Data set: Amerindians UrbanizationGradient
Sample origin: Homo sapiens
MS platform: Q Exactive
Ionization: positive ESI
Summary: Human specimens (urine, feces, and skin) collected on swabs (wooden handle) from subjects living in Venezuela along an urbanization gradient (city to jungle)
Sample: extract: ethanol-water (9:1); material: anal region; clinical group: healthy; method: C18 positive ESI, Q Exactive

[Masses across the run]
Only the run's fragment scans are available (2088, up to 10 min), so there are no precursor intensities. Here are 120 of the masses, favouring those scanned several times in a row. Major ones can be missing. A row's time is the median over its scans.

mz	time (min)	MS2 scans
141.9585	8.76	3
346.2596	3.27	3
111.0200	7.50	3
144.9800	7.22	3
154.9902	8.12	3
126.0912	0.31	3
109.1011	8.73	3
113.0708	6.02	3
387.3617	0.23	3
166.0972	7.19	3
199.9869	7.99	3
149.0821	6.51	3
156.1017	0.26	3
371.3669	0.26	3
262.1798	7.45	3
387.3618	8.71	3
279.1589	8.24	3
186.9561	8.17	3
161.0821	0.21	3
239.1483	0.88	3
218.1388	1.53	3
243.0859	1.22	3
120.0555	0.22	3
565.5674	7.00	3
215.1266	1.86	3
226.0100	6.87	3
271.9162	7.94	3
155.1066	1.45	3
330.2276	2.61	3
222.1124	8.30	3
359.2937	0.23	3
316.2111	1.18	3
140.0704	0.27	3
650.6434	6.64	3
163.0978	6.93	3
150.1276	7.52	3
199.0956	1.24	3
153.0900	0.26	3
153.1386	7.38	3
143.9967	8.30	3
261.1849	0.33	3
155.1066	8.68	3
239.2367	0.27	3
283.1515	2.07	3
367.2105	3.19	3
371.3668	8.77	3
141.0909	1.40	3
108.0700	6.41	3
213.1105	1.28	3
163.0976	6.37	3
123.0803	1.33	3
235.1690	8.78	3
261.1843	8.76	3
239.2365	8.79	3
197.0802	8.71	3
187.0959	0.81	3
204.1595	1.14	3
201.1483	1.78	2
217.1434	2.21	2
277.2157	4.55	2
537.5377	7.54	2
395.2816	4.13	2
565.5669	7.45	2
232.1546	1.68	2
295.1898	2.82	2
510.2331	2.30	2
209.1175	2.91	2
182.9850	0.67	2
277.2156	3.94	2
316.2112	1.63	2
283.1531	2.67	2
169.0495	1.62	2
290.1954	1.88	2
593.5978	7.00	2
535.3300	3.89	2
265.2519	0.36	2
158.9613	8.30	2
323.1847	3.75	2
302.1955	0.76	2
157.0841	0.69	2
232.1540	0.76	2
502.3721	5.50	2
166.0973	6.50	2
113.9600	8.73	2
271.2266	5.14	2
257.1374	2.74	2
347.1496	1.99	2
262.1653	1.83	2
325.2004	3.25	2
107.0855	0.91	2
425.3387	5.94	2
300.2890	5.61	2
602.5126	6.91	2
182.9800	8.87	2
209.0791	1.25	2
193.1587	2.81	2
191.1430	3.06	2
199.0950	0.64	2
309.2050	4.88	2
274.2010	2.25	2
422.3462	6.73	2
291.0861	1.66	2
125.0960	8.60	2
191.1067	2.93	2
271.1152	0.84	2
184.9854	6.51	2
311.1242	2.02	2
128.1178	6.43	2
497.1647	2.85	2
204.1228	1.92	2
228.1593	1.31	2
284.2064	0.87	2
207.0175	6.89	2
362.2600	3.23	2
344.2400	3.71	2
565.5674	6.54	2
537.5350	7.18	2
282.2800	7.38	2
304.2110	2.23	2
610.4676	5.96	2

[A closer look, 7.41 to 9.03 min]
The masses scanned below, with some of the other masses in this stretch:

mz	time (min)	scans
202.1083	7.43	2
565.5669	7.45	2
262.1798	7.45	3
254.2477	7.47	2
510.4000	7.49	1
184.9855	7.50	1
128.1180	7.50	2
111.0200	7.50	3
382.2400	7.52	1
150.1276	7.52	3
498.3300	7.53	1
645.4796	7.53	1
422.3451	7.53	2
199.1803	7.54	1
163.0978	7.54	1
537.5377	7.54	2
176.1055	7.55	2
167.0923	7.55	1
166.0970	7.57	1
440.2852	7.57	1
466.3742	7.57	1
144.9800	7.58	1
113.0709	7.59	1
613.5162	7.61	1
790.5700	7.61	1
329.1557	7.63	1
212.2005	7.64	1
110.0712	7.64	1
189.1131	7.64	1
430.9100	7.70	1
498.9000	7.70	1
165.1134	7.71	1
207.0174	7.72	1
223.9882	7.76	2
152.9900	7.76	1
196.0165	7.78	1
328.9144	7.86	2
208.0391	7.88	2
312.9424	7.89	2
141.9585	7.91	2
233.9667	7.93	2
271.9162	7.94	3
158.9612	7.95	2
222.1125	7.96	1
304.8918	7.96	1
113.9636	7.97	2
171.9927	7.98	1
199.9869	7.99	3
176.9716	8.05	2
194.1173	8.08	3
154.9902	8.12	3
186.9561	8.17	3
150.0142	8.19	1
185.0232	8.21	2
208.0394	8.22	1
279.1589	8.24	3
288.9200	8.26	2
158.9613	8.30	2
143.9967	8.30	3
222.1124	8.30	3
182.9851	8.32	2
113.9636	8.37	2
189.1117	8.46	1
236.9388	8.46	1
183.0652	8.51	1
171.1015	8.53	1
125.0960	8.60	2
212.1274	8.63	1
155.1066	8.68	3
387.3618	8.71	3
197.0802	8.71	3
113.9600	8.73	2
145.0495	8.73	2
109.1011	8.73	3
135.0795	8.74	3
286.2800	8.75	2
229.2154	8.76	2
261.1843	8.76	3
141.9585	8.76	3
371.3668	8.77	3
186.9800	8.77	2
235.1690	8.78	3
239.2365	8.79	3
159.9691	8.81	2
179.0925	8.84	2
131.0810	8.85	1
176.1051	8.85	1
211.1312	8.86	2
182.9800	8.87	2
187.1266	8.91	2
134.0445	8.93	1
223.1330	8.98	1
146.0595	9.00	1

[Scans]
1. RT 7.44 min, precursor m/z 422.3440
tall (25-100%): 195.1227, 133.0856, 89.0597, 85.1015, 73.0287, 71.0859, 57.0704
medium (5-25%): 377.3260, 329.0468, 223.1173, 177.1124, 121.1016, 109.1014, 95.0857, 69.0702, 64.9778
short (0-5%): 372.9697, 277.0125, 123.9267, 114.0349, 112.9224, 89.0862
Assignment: Likely formula C22H44O6 ([M+NH4]+, ion C22H48NO6+). Confidence 0.93. Likely class: Carboxylic acids and derivatives.
Peak formulas, by exact mass: m/z 57.0704 C4H9+; m/z 69.0702 C5H9+; m/z 71.0859 C5H11+; m/z 73.0287 C3H5O2+; m/z 85.1015 C6H13+; m/z 95.0857 C7H11+; m/z 109.1014 C8H13+; m/z 195.1227 C8H19O5+; m/z 223.1173 C9H19O6+ (loss of C13H29N); m/z 377.3260 C21H45O5+ (loss of CH3NO)
Possible structures for C22H44O6 [M+NH4]+ (probability): CCCCCCCCCCCCCOCCOCCOCCOCCOC=O (in silico): 0.20; none of these: 0.80

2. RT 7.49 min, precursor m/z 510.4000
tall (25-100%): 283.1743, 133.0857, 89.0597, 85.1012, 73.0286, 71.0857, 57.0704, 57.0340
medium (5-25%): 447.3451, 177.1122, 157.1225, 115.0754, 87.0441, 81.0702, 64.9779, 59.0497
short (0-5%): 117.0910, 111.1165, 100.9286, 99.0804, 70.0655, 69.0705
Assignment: Likely formula C26H52O8 ([M+NH4]+, ion C26H56NO8+). Confidence 0.91.
Peak formulas, by exact mass: m/z 57.0340 C3H5O+; m/z 57.0704 C4H9+; m/z 59.0497 C3H7O+; m/z 71.0857 C5H11+; m/z 73.0286 C3H5O2+; m/z 81.0702 C6H9+; m/z 85.1012 C6H13+; m/z 87.0441 C4H7O2+; m/z 89.0597 C4H9O2+; m/z 111.1165 C8H15+; m/z 115.0754 C6H11O2+; m/z 157.1225 C9H17O2+; m/z 177.1122 C8H17O4+; m/z 283.1743 C12H27O7+

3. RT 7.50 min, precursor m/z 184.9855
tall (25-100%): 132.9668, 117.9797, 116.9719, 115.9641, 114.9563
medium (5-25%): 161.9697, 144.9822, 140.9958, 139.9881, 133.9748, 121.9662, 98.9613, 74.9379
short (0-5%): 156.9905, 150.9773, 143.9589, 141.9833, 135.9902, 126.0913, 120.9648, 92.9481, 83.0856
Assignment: Likely inorganic or metal-containing ion. Confidence 0.80.

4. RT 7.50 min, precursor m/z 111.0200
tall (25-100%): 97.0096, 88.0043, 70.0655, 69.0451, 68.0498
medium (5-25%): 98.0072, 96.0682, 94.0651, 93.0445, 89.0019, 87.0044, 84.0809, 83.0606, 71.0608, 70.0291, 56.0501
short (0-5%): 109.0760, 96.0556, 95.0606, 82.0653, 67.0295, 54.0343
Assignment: Unknown.

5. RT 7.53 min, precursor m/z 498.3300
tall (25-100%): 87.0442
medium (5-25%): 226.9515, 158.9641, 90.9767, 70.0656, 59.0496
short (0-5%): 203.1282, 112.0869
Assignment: Likely formula C23H44O10 ([M+NH4]+, ion C23H48NO10+). Confidence 0.74.
Peak formulas, by exact mass: m/z 59.0496 C3H7O+; m/z 87.0442 C4H7O2+
Possible structures for C23H44O10 [M+NH4]+ (probability): CC(=O)OCCOCC(C)OCC(C)OCC(C)OCC(C)OCC(C)OCCOC(C)=O (in silico): 0.06; CC(COC(C)COC(C)COC(C)COC(C)COC(C)COC(C)COC=O)OC=O (in silico): 0.05; none of these: 0.89

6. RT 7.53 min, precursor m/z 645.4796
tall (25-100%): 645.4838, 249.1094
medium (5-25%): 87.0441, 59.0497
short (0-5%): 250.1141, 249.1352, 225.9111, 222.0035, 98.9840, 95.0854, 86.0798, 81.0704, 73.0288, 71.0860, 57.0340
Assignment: Small ions: 87.0441 C4H7O2+, 59.0497 C3H7O+.

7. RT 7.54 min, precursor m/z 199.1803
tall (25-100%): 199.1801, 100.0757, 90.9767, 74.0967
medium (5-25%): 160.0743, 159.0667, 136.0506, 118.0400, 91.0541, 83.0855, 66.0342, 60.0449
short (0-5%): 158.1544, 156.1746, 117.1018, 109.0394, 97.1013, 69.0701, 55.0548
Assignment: Likely formula C11H22N2O ([M+H]+, ion C11H23N2O+). Confidence 0.92. Likely class: Organic carbonic acids and derivatives.
Peak formulas, by exact mass: m/z 60.0449 C2H6NO+ (loss of C9H17N); m/z 66.0342 C4H4N+; m/z 74.0967 C4H12N+ (loss of C7H11NO); m/z 83.0855 C6H11+ (loss of C5H12N2O); m/z 91.0541 C7H7+; m/z 100.0757 C5H10NO+ (loss of C6H13N); m/z 199.1801 C11H23N2O+ precursor
Possible structures for C11H22N2O [M+H]+ (probability): 3-cyclohexyl-1,1-diethylurea, CCN(CC)C(=O)NC1CCCCC1: 0.42; 3-(cyclopentylmethyl)-1,1-diethylurea, CCN(CC)C(=O)NCC1CCCC1: 0.05; none of these: 0.53

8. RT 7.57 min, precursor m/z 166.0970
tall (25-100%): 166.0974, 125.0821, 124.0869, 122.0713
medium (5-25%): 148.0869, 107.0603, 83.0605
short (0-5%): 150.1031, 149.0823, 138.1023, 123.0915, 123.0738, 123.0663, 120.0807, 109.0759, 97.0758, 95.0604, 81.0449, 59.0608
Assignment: Likely formula C8H11N3O ([M+H]+, ion C8H12N3O+). Confidence 0.88.
Peak formulas, by exact mass: m/z 83.0605 C4H7N2+ (loss of C4H5NO); m/z 107.0603 C6H7N2+ (loss of C2H5NO); m/z 122.0713 C6H8N3+ (loss of C2H4O); m/z 124.0869 C6H10N3+ (loss of C2H2O); m/z 148.0869 C8H10N3+ (loss of H2O); m/z 166.0974 C8H12N3O+ precursor
Possible structures for C8H11N3O [M+H]+ (probability): N-[(2-methylpyrimidin-4-yl)methyl]acetamide, CC(=O)NCc1ccnc(C)n1: 0.05; CC(=O)Cc1cnc(C)nc1N (in silico): 0.05; Cc1ncc(CCC=O)c(N)n1 (in silico): 0.03; none of these: 0.87

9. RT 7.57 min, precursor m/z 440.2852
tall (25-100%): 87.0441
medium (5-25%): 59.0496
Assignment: Tentative formulas, best first: C20H42NO9+, score 0.56. Top candidate: [M+NH4]+ of C20H38O9. Under C20H42NO9+: fragments: 87.0441 C4H7O2+, 59.0496 C3H7O+.

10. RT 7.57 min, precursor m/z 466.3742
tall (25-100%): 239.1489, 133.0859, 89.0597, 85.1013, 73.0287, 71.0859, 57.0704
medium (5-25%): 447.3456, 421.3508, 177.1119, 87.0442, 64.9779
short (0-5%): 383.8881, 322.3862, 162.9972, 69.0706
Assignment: Likely formula C24H48O7 ([M+NH4]+, ion C24H52NO7+). Confidence 0.90. Likely class: Carboxylic acids and derivatives.
Peak formulas, by exact mass: m/z 57.0704 C4H9+; m/z 71.0859 C5H11+; m/z 73.0287 C3H5O2+; m/z 85.1013 C6H13+; m/z 87.0442 C4H7O2+; m/z 239.1489 C10H23O6+; m/z 421.3508 C23H49O6+ (loss of CH3NO)
Possible structures for C24H48O7 [M+NH4]+ (probability): CCCCCCCCCCCCCC(=O)OCCOCCOCCOCCOCCO: 0.07; CCCCCCCCCCCCCOCCOCCOCCOCCOCCOC=O (in silico): 0.07; CCCCCCCCCCCCOCCOCCOCCOCCOCCOC(C)=O: 0.04; none of these: 0.82

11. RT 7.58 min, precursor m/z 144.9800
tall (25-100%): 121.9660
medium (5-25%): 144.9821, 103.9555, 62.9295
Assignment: Likely inorganic or metal-containing ion. This scan alone may not settle the call. Confidence 0.66.

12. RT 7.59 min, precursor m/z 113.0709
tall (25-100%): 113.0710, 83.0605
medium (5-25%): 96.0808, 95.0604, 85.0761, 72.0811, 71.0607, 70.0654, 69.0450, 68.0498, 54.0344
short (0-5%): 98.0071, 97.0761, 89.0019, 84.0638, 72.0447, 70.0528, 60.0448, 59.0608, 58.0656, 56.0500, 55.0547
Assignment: Likely formula C5H8N2O ([M+H]+, ion C5H9N2O+). Confidence 0.78.
Peak formulas, by exact mass: m/z 54.0344 C3H4N+ (loss of C2H5NO); m/z 58.0656 C3H8N+ (loss of C2HNO); m/z 68.0498 C4H6N+ (loss of CH3NO); m/z 69.0450 C3H5N2+ (loss of C2H4O); m/z 70.0654 C4H8N+ (loss of HNCO); m/z 71.0607 C3H7N2+ (loss of C2H2O); m/z 83.0605 C4H7N2+ (loss of CH2O); m/z 85.0761 C4H9N2+ (loss of CO); m/z 95.0604 C5H7N2+ (loss of H2O); m/z 113.0710 C5H9N2O+ precursor

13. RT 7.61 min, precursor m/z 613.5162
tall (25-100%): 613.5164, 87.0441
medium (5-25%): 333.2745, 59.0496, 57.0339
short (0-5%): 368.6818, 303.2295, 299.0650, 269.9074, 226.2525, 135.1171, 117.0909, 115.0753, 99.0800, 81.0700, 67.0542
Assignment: Tentative formulas, best first: C35H69N2O6+, score 0.51. Under C35H69N2O6+: fragment formulas: 333.2745 C17H37N2O4+, 303.2295 C15H31N2O4+, 87.0441 C4H7O2+, 59.0496 C3H7O+, 57.0339 C3H5O+.

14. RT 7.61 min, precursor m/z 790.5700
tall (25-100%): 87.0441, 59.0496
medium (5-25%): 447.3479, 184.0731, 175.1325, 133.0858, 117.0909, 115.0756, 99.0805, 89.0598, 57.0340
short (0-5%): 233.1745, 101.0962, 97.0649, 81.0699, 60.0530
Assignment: Likely the lipid PC O-36:4 (C44H82NO7P, [M+Na]+). This ion alone may not settle the call. Confidence 0.76.
Peak formulas, by exact mass: m/z 57.0340 C3H5O+; m/z 59.0496 C3H7O+; m/z 87.0441 C4H7O2+; m/z 99.0805 C6H11O+; m/z 115.0756 C6H11O2+; m/z 117.0909 C6H13O2+; m/z 175.1325 C9H19O3+; m/z 447.3479 C28H47O4+

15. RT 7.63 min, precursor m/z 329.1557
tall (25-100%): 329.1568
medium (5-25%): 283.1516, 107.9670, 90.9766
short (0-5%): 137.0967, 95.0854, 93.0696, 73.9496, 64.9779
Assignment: Ion formula probably C14H26NaO7+. This ion alone may not settle the call.

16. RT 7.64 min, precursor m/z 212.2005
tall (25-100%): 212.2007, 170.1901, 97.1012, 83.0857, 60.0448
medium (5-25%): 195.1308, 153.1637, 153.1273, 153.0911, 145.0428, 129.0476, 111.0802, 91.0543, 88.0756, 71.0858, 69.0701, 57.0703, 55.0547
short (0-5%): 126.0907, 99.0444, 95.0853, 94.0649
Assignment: Composition C13H26NO+; not identified further. Confidence 1.00.
Peak formulas, by exact mass: m/z 55.0547 C4H7+ (loss of C9H19NO); m/z 57.0703 C4H9+ (loss of C9H17NO); m/z 60.0448 C2H6NO+ (loss of C11H20); m/z 69.0701 C5H9+ (loss of C8H17NO); m/z 71.0858 C5H11+ (loss of C8H15NO); m/z 83.0857 C6H11+ (loss of C7H15NO); m/z 88.0756 C4H10NO+ (loss of C9H16); m/z 91.0543 C7H7+; m/z 94.0649 C6H8N+; m/z 95.0853 C7H11+ (loss of C6H15NO); m/z 97.1012 C7H13+ (loss of C6H13NO); m/z 111.0802 C7H11O+ (loss of C6H15N); m/z 126.0907 C7H12NO+ (loss of C6H14); m/z 153.1273 C10H17O+ (loss of C3H9N); m/z 153.1637 C11H21+ (loss of C2H5NO); m/z 170.1901 C11H24N+ (loss of C2H2O); m/z 212.2007 C13H26NO+ precursor

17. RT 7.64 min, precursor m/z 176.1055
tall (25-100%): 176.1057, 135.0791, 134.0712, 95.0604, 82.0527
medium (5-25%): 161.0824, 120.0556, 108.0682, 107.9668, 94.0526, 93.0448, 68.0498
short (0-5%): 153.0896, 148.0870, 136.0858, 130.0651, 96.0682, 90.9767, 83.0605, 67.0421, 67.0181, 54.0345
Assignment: Ion formula probably C11H14NO+. The call may need more than this one scan.

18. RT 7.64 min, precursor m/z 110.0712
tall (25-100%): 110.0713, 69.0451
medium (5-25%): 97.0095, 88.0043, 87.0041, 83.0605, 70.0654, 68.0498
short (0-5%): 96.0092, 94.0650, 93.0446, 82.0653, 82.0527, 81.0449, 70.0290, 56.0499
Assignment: Composition C5H8N3+; not identified further. Confidence 1.00.
Peak formulas, by exact mass: m/z 68.0498 C4H6N+ (loss of CH2N2); m/z 69.0451 C3H5N2+ (loss of C2H3N); m/z 70.0654 C4H8N+ (loss of CN2); m/z 83.0605 C4H7N2+ (loss of HCN); m/z 93.0446 C5H5N2+ (loss of NH3); m/z 110.0713 C5H8N3+ precursor

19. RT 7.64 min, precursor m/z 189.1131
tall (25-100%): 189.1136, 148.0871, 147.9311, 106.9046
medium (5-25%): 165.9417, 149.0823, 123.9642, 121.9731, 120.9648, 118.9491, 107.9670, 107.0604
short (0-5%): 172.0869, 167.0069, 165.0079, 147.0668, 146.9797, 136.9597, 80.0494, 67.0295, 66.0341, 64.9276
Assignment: Ion formula probably C10H13N4+. The call may need more than this one scan. Much of the strong signal is not assigned to this ion.

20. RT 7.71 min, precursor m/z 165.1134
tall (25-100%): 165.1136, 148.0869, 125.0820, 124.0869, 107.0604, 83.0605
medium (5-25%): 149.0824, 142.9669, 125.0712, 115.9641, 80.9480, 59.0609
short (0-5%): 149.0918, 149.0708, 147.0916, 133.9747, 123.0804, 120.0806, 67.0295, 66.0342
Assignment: Composition C8H13N4+; not identified further. Confidence 1.00.
Peak formulas, by exact mass: m/z 59.0609 C2H7N2+ (loss of C6H6N2); m/z 83.0605 C4H7N2+ (loss of C4H6N2); m/z 107.0604 C6H7N2+ (loss of C2H6N2); m/z 124.0869 C6H10N3+ (loss of C2H3N); m/z 125.0820 C5H9N4+ (loss of C3H4); m/z 148.0869 C8H10N3+ (loss of NH3); m/z 149.0824 C7H9N4+ (loss of CH4); m/z 165.1136 C8H13N4+ precursor

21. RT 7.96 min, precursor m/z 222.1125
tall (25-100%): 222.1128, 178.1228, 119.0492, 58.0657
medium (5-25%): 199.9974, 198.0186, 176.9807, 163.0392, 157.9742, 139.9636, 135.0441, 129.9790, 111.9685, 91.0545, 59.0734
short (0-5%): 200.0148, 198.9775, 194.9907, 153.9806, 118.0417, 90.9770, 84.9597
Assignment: Composition C12H16NO3+; not identified further. Confidence 1.00.
Peak formulas, by exact mass: m/z 58.0657 C3H8N+ (loss of C9H8O3); m/z 91.0545 C7H7+ (loss of C5H9NO3); m/z 119.0492 C8H7O+ (loss of C4H9NO2); m/z 135.0441 C8H7O2+ (loss of C4H9NO); m/z 163.0392 C9H7O3+ (loss of C3H9N); m/z 178.1228 C11H16NO+ (loss of CO2); m/z 222.1128 C12H16NO3+ precursor
Possible structures for C12H16NO3 [M]+ (probability): C[N+](C)(C)CC(=O)c1ccc(C(=O)O)cc1 (in silico): 0.10; C[N+](C)(C)C(C(=O)O)C(=O)c1ccccc1 (in silico): 0.10; none of these: 0.80

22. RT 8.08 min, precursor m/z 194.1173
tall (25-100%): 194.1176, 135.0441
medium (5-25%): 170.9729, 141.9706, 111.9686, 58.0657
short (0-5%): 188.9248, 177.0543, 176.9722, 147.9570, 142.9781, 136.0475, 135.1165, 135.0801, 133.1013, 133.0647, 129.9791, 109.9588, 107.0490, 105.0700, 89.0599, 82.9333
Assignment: Composition C11H16NO2+; not identified further. Confidence 0.99.
Peak formulas, by exact mass: m/z 58.0657 C3H8N+ (loss of C8H8O2); m/z 107.0490 C7H7O+ (loss of C4H9NO); m/z 135.0441 C8H7O2+ (loss of C3H9N); m/z 194.1176 C11H16NO2+ precursor
Possible structures (probability): 4-[2-(methylamino)propyl]benzoic acid, CNC(C)Cc1ccc(C(=O)O)cc1 as [M+H]+: 0.06; 3,4-Methylenedioxy-N-methylamphetamine (MDMA), CNC(C)Cc1ccc2c(c1)OCO2 as [M+H]+: 0.06; (4-carboxyphenyl)methyl-trimethylazanium, C[N+](C)(C)Cc1ccc(C(=O)O)cc1 as [M]+: 0.05; none of these: 0.83

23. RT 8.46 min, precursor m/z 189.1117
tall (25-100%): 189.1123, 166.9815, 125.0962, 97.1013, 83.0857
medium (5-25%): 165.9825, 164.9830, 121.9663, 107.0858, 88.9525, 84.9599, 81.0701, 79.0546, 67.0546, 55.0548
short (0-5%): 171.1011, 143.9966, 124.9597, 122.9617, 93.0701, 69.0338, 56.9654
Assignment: Likely formula C9H16O4 ([M+H]+, ion C9H17O4+). Confidence 0.99.
Peak formulas, by exact mass: m/z 55.0548 C4H7+ (loss of C5H10O4); m/z 67.0546 C5H7+ (loss of C4H10O4); m/z 69.0338 C4H5O+ (loss of C5H12O3); m/z 79.0546 C6H7+; m/z 81.0701 C6H9+ (loss of C3H8O4); m/z 83.0857 C6H11+ (loss of C3H6O4); m/z 97.1013 C7H13+ (loss of C2H4O4); m/z 107.0858 C8H11+; m/z 171.1011 C9H15O3+ (loss of H2O); m/z 189.1123 C9H17O4+ precursor
Possible structures for C9H16O4 [M+H]+ (probability): Azelaic acid, O=C(O)CCCCCCCC(=O)O: 0.14; none of these: 0.86

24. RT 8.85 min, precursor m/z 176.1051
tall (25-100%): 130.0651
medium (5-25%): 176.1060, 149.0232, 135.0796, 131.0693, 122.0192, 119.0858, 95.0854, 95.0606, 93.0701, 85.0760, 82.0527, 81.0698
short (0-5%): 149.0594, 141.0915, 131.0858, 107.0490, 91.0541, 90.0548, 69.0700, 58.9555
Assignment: Ion formula probably C9H15NNaO+. This ion alone may not settle the call. Much of the strong signal is not assigned to this ion.

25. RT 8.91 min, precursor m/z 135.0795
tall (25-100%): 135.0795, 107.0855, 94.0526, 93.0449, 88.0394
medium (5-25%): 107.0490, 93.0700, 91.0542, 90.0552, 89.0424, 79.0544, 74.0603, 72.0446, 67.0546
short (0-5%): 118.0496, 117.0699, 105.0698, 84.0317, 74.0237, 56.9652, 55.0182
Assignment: Ion formula probably C9H11O+. Possibly formed in the source.

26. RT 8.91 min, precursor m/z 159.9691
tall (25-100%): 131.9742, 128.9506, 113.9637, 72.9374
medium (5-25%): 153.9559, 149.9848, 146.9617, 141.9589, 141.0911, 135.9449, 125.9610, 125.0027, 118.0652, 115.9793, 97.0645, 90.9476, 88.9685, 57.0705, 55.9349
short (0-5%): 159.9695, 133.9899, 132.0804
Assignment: Likely inorganic or metal-containing ion. Confidence 0.80.

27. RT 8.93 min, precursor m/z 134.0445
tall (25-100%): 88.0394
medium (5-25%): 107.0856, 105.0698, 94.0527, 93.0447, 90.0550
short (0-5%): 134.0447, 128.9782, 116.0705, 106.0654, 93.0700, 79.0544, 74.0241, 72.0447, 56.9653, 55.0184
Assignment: [M+H]+ of C4H7NO4; best candidate, uncertain: Aspartic acid, NC(CC(=O)O)C(=O)O. Confidence 0.69. Likely class: Carboxylic acids and derivatives.
Peak formulas, by exact mass: m/z 88.0394 C3H6NO2+ (loss of CH2O2); m/z 90.0550 C3H8NO2+ (loss of CO2); m/z 134.0447 C4H8NO4+ precursor
Possible structures for C4H7NO4 [M+H]+ (probability): Aspartic acid, NC(CC(=O)O)C(=O)O: 0.69; 2-(carboxyamino)propanoic acid, CC(NC(=O)O)C(=O)O: 0.04; none of these: 0.27

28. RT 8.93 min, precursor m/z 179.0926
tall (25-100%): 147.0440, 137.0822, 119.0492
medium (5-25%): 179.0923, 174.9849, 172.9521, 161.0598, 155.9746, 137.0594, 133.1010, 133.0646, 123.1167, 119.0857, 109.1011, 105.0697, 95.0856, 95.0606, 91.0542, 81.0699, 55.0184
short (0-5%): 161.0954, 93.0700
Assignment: Likely formula C8H10N4O ([M+H]+, ion C8H11N4O+). This scan alone may not settle the call. Confidence 0.85.
Peak formulas, by exact mass: m/z 55.0184 C3H3O+ (loss of C5H8N4); m/z 81.0699 C6H9+ (loss of C2H2N4O); m/z 95.0606 C5H7N2+ (loss of C3H4N2O); m/z 137.0822 C6H9N4+ (loss of C2H2O); m/z 179.0923 C8H11N4O+ precursor

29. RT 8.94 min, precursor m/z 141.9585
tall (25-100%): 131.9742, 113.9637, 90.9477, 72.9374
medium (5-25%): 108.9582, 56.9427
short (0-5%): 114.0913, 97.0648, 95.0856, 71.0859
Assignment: Likely inorganic or metal-containing ion. Confidence 0.80.

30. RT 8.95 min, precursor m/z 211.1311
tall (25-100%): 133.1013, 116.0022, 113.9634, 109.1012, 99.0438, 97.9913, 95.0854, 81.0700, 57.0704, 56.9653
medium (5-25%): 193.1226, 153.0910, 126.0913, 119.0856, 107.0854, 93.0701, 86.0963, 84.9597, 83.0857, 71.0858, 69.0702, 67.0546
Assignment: Small ions: 119.0856 C9H11+, 109.1012 C8H13+, 107.0854 C8H11+, 95.0854 C7H11+, 86.0963 C5H12N+, 83.0857 C6H11+, 81.0700 C6H9+, 71.0858 C5H11+, 69.0702 C5H9+, 57.0704 C4H9+.

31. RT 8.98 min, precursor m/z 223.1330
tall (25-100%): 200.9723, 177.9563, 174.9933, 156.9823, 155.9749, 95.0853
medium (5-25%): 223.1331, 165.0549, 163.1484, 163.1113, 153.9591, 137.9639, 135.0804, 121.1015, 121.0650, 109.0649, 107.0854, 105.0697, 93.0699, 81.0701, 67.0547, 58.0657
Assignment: Composition C13H19O3+; not identified further. This scan alone may not settle the call. Much of the strong signal is not assigned to this ion.

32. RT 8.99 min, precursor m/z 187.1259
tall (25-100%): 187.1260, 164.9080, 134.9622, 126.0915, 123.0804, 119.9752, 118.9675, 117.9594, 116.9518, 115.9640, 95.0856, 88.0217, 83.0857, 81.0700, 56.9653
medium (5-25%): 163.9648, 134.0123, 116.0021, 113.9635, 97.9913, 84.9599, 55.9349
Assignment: Ion formula probably C9H19N2S+. The call may need more than this one scan. Much of the strong signal is not assigned to this ion.

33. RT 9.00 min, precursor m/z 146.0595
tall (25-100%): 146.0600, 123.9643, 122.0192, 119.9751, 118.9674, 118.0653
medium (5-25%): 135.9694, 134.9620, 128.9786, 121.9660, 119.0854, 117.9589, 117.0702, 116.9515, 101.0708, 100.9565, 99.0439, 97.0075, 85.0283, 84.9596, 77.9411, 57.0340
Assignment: Ion formula probably C9H8NO+. Much of the strong signal is not assigned to this ion.

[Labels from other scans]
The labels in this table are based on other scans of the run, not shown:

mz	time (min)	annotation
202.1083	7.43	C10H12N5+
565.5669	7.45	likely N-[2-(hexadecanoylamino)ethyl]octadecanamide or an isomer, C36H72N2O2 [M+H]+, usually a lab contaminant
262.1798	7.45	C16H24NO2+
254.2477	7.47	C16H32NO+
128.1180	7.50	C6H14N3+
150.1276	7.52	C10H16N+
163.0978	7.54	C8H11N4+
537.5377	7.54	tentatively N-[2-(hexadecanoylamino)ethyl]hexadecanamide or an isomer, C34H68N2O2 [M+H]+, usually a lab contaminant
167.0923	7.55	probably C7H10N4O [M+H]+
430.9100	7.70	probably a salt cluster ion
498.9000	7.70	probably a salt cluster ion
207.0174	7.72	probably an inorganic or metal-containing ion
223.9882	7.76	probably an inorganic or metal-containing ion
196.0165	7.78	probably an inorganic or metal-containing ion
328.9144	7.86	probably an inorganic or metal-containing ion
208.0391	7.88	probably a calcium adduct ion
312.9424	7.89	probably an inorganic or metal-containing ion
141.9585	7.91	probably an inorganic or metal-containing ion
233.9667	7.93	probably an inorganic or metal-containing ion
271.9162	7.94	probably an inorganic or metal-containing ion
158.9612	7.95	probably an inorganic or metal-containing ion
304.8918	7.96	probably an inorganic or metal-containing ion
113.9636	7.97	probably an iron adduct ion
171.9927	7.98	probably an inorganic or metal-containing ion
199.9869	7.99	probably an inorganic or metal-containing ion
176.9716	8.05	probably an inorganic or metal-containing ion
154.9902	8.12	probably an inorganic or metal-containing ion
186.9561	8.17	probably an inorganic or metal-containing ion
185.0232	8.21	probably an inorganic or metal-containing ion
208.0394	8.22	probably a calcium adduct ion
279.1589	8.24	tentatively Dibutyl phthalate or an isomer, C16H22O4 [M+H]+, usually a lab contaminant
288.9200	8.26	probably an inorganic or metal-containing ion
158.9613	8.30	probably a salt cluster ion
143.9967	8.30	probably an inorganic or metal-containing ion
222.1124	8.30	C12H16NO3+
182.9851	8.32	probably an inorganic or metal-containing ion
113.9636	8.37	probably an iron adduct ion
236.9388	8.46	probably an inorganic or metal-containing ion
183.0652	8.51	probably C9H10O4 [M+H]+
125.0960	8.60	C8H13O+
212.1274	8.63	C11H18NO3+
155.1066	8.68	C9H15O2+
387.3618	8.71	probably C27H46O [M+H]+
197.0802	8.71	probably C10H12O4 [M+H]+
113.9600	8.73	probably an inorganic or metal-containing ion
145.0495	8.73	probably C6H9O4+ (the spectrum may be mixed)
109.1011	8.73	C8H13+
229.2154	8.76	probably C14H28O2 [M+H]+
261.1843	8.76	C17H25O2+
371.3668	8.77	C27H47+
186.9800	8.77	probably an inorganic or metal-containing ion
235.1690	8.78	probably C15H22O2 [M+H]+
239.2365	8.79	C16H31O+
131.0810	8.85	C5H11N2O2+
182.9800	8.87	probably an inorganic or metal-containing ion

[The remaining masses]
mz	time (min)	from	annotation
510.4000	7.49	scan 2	probably C26H52O8 [M+NH4]+
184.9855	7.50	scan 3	probably an inorganic or metal-containing ion
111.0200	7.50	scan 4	unknown
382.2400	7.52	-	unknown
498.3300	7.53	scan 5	probably C23H44O10 [M+NH4]+
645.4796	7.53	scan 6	unknown
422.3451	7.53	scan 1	probably C22H44O6 [M+NH4]+
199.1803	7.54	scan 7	probably C11H22N2O [M+H]+
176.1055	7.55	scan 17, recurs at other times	tentatively C11H14NO+ (perhaps background, or a peak's tail)
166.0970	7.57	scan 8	probably C8H11N3O [M+H]+
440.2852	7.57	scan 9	unknown
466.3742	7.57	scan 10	probably C24H48O7 [M+NH4]+
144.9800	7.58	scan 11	probably an inorganic or metal-containing ion
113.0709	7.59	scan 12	probably C5H8N2O [M+H]+
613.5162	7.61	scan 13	unknown
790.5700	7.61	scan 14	likely PC O-36:4, C44H82NO7P [M+Na]+
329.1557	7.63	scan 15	tentatively C14H26NaO7+
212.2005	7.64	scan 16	C13H26NO+
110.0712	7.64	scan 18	C5H8N3+
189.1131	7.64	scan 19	tentatively C10H13N4+ (the spectrum may be mixed)
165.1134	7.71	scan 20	C8H13N4+
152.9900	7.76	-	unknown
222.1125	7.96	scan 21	C12H16NO3+
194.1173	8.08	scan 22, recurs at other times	C11H16NO2+ (perhaps background, or a peak's tail)
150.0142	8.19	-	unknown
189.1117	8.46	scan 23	probably C9H16O4 [M+H]+
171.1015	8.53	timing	probably [M+H-H2O]+ of the molecule that gives 189.1117 (C9H16O4)
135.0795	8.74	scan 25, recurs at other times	tentatively C9H11O+ (perhaps background, or a peak's tail)
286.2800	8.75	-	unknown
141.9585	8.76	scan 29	probably an inorganic or metal-containing ion
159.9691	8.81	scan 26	probably an inorganic or metal-containing ion
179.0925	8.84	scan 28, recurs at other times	probably C8H10N4O [M+H]+ (perhaps background, or a peak's tail)
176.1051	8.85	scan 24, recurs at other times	tentatively C9H15NNaO+ (the spectrum may be mixed) (perhaps background, or a peak's tail)
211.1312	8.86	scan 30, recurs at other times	unknown (perhaps background, or a peak's tail)
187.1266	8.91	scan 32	tentatively C9H19N2S+ (the spectrum may be mixed)
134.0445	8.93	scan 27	tentatively Aspartic acid, C4H7NO4 [M+H]+
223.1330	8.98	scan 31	probably C13H19O3+ (the spectrum may be mixed)
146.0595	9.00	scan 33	tentatively C9H8NO+ (the spectrum may be mixed)

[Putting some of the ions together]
- At 8.46 min, 2 masses probably come from one molecule, C9H16O4: 189.1117 [M+H]+ and 171.1015 [M+H-H2O]+.